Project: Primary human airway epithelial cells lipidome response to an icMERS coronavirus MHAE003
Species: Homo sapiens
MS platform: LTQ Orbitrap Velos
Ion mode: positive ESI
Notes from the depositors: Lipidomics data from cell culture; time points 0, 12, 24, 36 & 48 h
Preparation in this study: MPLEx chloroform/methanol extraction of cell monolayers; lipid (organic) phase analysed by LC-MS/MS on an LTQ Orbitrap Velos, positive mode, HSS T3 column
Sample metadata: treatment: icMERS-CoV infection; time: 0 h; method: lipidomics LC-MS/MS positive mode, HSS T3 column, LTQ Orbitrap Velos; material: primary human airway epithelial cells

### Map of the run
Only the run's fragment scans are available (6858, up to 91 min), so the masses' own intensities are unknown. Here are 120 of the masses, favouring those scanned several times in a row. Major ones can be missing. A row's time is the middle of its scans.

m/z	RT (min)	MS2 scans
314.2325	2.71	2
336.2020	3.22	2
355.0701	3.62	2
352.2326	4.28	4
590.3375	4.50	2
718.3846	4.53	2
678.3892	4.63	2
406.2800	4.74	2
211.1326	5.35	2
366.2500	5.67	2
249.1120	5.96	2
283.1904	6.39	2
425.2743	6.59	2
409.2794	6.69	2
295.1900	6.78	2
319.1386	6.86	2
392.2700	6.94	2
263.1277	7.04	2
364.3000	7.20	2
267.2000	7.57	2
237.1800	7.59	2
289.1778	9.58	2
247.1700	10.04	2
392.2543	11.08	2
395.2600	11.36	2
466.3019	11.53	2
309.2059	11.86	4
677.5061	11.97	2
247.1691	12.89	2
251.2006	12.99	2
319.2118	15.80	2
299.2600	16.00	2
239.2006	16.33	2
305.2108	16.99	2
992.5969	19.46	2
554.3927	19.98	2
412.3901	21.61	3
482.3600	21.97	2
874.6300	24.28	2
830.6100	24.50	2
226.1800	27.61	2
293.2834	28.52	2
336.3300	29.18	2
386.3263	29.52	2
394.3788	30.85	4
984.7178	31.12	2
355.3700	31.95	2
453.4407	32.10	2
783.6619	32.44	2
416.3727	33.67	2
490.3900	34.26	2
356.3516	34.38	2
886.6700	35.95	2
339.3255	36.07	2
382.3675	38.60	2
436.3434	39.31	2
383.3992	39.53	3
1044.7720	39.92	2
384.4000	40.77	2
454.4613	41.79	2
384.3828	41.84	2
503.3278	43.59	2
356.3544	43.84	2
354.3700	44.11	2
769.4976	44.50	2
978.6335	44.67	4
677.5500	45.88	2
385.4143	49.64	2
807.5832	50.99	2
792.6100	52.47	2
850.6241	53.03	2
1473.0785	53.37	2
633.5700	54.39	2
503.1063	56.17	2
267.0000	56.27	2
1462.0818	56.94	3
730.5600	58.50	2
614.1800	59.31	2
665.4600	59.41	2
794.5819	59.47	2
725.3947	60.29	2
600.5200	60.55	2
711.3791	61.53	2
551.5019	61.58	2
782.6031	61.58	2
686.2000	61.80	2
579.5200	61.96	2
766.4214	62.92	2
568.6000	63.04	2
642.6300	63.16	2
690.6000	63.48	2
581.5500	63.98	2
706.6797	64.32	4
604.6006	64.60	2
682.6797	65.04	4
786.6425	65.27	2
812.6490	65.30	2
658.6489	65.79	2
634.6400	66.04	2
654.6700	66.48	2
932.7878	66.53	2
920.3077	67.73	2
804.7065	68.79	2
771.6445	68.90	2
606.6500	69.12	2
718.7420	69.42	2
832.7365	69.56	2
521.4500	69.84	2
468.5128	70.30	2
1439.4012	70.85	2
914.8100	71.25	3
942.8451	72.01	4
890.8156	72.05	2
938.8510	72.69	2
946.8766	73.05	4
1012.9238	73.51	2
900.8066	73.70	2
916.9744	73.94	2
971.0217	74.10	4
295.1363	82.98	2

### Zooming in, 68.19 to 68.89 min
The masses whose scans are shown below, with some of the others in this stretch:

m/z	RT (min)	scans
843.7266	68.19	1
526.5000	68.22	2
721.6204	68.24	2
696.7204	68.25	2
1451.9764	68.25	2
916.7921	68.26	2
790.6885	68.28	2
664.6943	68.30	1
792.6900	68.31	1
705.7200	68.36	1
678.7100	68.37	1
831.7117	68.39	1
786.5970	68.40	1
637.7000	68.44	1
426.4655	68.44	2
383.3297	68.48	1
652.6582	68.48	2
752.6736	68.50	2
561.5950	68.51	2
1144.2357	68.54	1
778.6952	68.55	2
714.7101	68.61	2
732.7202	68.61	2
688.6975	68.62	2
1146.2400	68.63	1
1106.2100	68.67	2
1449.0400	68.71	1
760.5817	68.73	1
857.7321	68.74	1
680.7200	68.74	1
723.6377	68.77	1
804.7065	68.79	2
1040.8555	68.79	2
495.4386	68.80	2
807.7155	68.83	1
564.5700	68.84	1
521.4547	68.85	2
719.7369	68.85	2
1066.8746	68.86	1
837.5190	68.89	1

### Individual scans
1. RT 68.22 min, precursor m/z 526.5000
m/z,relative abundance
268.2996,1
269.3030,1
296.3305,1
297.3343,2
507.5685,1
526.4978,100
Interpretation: Likely inorganic or metal-containing ion. This scan alone may not settle the call. Estimated probability 0.77.

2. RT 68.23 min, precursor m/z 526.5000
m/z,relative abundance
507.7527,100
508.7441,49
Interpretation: Likely inorganic or metal-containing ion. This scan alone may not settle the call. Estimated probability 0.78.

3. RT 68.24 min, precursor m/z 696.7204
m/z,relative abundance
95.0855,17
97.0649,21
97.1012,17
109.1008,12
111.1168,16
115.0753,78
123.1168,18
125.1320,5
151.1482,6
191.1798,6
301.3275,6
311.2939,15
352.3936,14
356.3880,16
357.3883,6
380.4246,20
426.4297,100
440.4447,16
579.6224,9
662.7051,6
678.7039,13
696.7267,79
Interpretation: Ranked ion formulas (unconfirmed): C45H94NO3+, score 0.58. Assuming C45H94NO3+: assigned product ions: 440.4447 C28H58NO2+, 426.4297 C27H56NO2+, 380.4246 C26H54N+, 356.3880 C23H50NO+, 352.3936 C24H50N+, 311.2939 C20H39O2+, 191.1798 C14H23+, 151.1482 C11H19+, 125.1320 C9H17+, 123.1168 C9H15+, 115.0753 C6H11O2+, 111.1168 C8H15+, 109.1008 C8H13+, 97.1012 C7H13+, 97.0649 C6H9O+, 95.0855 C7H11+. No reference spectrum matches.

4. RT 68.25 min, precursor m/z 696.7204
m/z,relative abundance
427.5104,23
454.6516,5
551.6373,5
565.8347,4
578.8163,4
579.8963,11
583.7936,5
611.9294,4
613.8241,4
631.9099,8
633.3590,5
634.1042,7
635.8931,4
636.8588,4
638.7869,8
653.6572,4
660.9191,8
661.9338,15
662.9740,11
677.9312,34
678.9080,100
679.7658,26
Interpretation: Likely inorganic or metal-containing ion. Estimated probability 0.65.

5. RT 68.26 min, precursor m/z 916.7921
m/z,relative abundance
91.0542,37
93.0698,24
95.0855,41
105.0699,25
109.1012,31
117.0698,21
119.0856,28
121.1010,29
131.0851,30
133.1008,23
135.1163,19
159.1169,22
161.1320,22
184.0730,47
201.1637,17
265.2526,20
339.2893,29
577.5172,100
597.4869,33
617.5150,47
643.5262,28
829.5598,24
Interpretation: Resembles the [M+NH4]+ spectrum of TG 54:4 (m/z 900.8015); the precursor differs by +O. Ion C57H106NO7+, neutral C57H102O7. The formula is firmer than the structure.
Peak formulas, by exact mass: 91.0542 C7H7+ | 93.0698 C7H9+ | 95.0855 C7H11+ | 105.0699 C8H9+ | 109.1012 C8H13+ | 117.0698 C9H9+ | 119.0856 C9H11+ | 121.1010 C9H13+ | 131.0851 C10H11+ | 133.1008 C10H13+ | 135.1163 C10H15+ | 159.1169 C12H15+ | 161.1320 C12H17+ | 265.2526 C18H33O+ | 339.2893 C21H39O3+ | 577.5172 C37H69O4+ | 643.5262 C41H71O5+

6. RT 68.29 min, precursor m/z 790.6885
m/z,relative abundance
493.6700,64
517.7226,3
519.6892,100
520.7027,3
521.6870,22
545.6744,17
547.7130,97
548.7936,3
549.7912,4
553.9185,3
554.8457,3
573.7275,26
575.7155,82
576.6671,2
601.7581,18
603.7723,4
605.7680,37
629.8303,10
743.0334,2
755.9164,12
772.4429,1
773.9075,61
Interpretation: Ion formula C49H92NO6+; adduct and structure open. This scan alone may not settle the call. Much of the strong signal is not assigned to this ion.

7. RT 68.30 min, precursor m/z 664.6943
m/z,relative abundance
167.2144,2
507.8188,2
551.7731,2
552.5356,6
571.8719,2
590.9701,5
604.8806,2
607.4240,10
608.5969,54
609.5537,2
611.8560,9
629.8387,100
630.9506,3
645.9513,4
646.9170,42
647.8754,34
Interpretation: Likely inorganic or metal-containing ion. Estimated probability 0.65.

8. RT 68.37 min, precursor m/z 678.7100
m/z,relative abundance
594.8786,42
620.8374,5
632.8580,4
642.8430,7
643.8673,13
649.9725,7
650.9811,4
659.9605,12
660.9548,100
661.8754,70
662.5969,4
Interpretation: Likely inorganic or metal-containing ion. This scan alone may not settle the call. Estimated probability 0.78.

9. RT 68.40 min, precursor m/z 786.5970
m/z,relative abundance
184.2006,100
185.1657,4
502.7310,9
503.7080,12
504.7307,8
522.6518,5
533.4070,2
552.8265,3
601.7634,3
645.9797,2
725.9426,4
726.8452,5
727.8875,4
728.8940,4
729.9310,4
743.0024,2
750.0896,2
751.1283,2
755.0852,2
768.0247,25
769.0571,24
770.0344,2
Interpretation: Tentative composition C44H85NO8P+. This scan alone may not settle the call. Much of the strong signal is not assigned to this ion.

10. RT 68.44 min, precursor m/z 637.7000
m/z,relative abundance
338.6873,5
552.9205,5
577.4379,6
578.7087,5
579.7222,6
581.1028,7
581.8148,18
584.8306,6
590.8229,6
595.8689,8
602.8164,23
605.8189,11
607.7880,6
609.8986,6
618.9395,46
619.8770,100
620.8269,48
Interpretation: Likely inorganic or metal-containing ion. Estimated probability 0.65.

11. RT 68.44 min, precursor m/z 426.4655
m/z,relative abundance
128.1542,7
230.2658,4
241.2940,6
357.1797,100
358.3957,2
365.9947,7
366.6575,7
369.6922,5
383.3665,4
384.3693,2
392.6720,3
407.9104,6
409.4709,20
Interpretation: Ion formula C28H60NO+; adduct and structure open. This scan alone may not settle the call. Much of the strong signal is not assigned to this ion.

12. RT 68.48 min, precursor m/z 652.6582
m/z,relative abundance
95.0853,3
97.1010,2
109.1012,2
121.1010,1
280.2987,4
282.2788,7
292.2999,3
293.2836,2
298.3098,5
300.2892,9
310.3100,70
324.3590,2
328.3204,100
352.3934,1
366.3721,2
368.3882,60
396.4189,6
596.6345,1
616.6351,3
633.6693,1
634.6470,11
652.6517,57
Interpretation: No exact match. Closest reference: Cer 44:1;O2 ([M+H]+ 678.6759), shifted by -26.0157 (-C2H2). Ion C42H86NO3+, neutral C42H85NO3. The link is tentative.
Peak formulas, by exact mass: 95.0853 C7H11+ | 97.1010 C7H13+ | 109.1012 C8H13+ | 121.1010 C9H13+ | 280.2987 C19H38N+ | 292.2999 C20H38N+ | 293.2836 C20H37O+ | 298.3098 C19H40NO+ | 310.3100 C20H40NO+ | 328.3204 C20H42NO2+ | 366.3721 C24H48NO+ | 368.3882 C24H50NO+ | 616.6351 C42H82NO+ (2 H2O lost) | 634.6470 C42H84NO2+ (H2O lost)

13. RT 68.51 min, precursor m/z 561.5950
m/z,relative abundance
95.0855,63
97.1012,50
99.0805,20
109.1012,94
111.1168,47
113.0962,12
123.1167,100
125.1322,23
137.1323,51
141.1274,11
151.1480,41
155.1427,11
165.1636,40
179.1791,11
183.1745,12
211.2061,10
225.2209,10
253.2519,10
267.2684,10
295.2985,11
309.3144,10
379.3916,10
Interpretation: Tentative composition C39H77O+. Estimated probability 0.57.
Peak formulas, by exact mass: 95.0855 C7H11+ | 97.1012 C7H13+ | 99.0805 C6H11O+ | 109.1012 C8H13+ | 111.1168 C8H15+ | 113.0962 C7H13O+ | 123.1167 C9H15+ | 125.1322 C9H17+ | 137.1323 C10H17+ | 141.1274 C9H17O+ | 151.1480 C11H19+ | 155.1427 C10H19O+ | 165.1636 C12H21+ | 179.1791 C13H23+ | 183.1745 C12H23O+ | 211.2061 C14H27O+ | 225.2209 C15H29O+ | 253.2519 C17H33O+ | 267.2684 C18H35O+ | 295.2985 C20H39O+ | 309.3144 C21H41O+ | 379.3916 C26H51O+
Candidates for C39H76O [M+H]+, with the chance of each: nonatriacont-30-en-2-one, CCCCCCCCC=CCCCCCCCCCCCCCCCCCCCCCCCCCCCC(C)=O, p=35% | not listed, p=65%

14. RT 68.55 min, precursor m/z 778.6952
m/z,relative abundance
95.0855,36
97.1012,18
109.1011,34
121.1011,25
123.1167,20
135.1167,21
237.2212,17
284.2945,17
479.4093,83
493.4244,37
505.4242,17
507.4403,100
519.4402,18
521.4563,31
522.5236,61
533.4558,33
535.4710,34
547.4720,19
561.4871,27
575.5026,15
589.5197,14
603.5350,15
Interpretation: Ion formula C48H92NO6+; adduct and structure open. Estimated probability 1.00. Class: Glycerolipids.
Peak formulas, by exact mass: 95.0855 C7H11+ | 97.1012 C7H13+ | 109.1011 C8H13+ | 121.1011 C9H13+ | 123.1167 C9H15+ | 135.1167 C10H15+ | 237.2212 C16H29O+ | 284.2945 C18H38NO+ | 479.4093 C30H55O4+ | 493.4244 C31H57O4+ | 505.4242 C32H57O4+ | 507.4403 C32H59O4+ | 519.4402 C33H59O4+ | 521.4563 C33H61O4+ | 522.5236 C34H68NO2+ | 533.4558 C34H61O4+ | 535.4710 C34H63O4+ | 547.4720 C35H63O4+ | 561.4871 C36H65O4+ | 575.5026 C37H67O4+ | 589.5197 C38H69O4+ | 603.5350 C39H71O4+

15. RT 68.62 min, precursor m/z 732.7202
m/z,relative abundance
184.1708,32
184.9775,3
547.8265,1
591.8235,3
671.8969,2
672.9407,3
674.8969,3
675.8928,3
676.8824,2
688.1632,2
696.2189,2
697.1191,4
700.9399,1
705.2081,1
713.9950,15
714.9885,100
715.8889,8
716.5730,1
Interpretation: Tentative composition C48H94NO3+. Another ion of the same compound would help confirm this.

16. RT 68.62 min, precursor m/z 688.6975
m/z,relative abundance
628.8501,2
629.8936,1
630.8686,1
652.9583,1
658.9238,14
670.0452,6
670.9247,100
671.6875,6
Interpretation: Likely inorganic or metal-containing ion. Estimated probability 0.65.

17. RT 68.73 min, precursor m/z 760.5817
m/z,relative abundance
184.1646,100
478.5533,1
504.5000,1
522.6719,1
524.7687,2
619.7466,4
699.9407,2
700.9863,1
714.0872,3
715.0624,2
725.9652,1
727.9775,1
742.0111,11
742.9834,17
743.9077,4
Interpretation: Tentative composition C42H83NO8P+. Much of the strong signal is not assigned to this ion.

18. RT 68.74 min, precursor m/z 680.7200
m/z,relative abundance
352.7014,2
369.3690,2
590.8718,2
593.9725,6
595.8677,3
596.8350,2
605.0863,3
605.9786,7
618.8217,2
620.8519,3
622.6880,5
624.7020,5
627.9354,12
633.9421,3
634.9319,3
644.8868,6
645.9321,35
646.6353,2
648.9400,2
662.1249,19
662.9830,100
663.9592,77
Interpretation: Likely inorganic or metal-containing ion. Estimated probability 0.65.

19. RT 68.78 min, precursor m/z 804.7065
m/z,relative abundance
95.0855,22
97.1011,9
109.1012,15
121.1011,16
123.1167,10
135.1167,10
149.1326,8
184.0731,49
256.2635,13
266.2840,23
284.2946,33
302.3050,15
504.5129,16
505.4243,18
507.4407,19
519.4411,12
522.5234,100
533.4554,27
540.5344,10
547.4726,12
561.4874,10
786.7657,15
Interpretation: Formula only (level 4): ion C50H94NO6+; adduct uncertain.
Peak formulas, by exact mass: 95.0855 C7H11+ | 97.1011 C7H13+ | 109.1012 C8H13+ | 121.1011 C9H13+ | 123.1167 C9H15+ | 135.1167 C10H15+ | 149.1326 C11H17+ | 256.2635 C16H34NO+ | 266.2840 C18H36N+ | 284.2946 C18H38NO+ | 302.3050 C18H40NO2+ | 504.5129 C34H66NO+ | 505.4243 C32H57O4+ | 507.4407 C32H59O4+ | 519.4411 C33H59O4+ | 522.5234 C34H68NO2+ | 533.4554 C34H61O4+ | 540.5344 C34H70NO3+ | 547.4726 C35H63O4+ | 561.4874 C36H65O4+

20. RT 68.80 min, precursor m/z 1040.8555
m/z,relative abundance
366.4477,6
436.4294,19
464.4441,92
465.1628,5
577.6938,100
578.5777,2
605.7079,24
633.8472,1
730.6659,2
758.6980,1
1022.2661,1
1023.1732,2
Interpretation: Tentative composition C68H114NO6+. This scan alone may not settle the call.

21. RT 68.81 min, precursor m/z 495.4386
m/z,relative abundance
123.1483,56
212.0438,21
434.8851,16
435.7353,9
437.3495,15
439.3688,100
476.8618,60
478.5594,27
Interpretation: Ion formula C31H59O4+; adduct and structure open. This scan alone may not settle the call.

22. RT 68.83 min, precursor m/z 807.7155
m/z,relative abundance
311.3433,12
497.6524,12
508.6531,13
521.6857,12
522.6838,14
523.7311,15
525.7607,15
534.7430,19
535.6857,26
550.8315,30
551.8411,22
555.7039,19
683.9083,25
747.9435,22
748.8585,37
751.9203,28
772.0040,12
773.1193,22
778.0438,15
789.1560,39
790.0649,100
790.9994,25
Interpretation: Tentative composition C49H95N2O6+. Another ion of the same compound would help confirm this.

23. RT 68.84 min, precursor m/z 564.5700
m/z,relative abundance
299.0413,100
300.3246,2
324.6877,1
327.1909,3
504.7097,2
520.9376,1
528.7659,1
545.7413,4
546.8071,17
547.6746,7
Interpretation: Tentative composition C37H74NO2+. This scan alone may not settle the call.

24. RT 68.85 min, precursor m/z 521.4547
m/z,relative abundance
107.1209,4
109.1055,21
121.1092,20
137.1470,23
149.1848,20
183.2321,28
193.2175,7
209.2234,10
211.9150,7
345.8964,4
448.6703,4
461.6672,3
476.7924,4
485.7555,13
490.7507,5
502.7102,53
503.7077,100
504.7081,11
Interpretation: Ion formula C33H61O4+; adduct and structure open. This scan alone may not settle the call.

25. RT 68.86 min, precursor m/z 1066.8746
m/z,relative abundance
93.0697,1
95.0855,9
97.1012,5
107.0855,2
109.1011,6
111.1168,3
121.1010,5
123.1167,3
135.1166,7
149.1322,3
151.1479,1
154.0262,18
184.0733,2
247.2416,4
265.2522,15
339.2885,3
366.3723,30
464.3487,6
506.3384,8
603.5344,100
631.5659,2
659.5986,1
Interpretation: Low-mass fragments fit 135.1166 C10H15+, 121.1010 C9H13+, 109.1011 C8H13+, 95.0855 C7H11+. No formula scored well. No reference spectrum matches.

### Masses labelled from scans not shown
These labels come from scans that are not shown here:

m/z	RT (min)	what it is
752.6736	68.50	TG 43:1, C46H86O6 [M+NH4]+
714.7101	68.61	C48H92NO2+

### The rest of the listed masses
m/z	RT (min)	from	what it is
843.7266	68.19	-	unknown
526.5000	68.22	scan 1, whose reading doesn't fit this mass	unknown
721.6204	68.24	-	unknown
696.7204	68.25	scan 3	unknown
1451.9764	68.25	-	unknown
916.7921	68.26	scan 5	probably C57H102O7 [M+NH4]+
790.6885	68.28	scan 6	probably C49H92NO6+ (the spectrum may be mixed)
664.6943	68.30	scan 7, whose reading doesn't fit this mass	unknown
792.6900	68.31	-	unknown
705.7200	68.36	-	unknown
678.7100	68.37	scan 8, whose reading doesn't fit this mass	unknown
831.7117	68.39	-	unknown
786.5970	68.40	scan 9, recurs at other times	tentatively C44H85NO8P+ (the spectrum may be mixed) (perhaps background, or a peak's tail)
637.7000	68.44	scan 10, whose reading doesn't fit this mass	unknown
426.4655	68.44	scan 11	probably C28H60NO+ (the spectrum may be mixed)
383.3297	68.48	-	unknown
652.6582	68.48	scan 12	probably C42H85NO3 [M+H]+
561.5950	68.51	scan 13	tentatively C39H77O+
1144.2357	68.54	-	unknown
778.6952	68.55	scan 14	C48H92NO6+
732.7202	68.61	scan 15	tentatively C48H94NO3+
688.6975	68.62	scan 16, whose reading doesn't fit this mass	unknown
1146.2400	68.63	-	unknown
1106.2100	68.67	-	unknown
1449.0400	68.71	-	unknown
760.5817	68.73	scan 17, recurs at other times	tentatively C42H83NO8P+ (the spectrum may be mixed) (perhaps background, or a peak's tail)
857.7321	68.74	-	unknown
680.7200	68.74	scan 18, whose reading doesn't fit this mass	unknown
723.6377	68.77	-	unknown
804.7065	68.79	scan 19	C50H94NO6+
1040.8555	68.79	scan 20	tentatively C68H114NO6+
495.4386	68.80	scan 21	probably C31H59O4+
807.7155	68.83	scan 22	tentatively C49H95N2O6+
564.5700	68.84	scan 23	tentatively C37H74NO2+
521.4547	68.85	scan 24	probably C33H61O4+
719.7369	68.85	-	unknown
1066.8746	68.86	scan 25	unknown
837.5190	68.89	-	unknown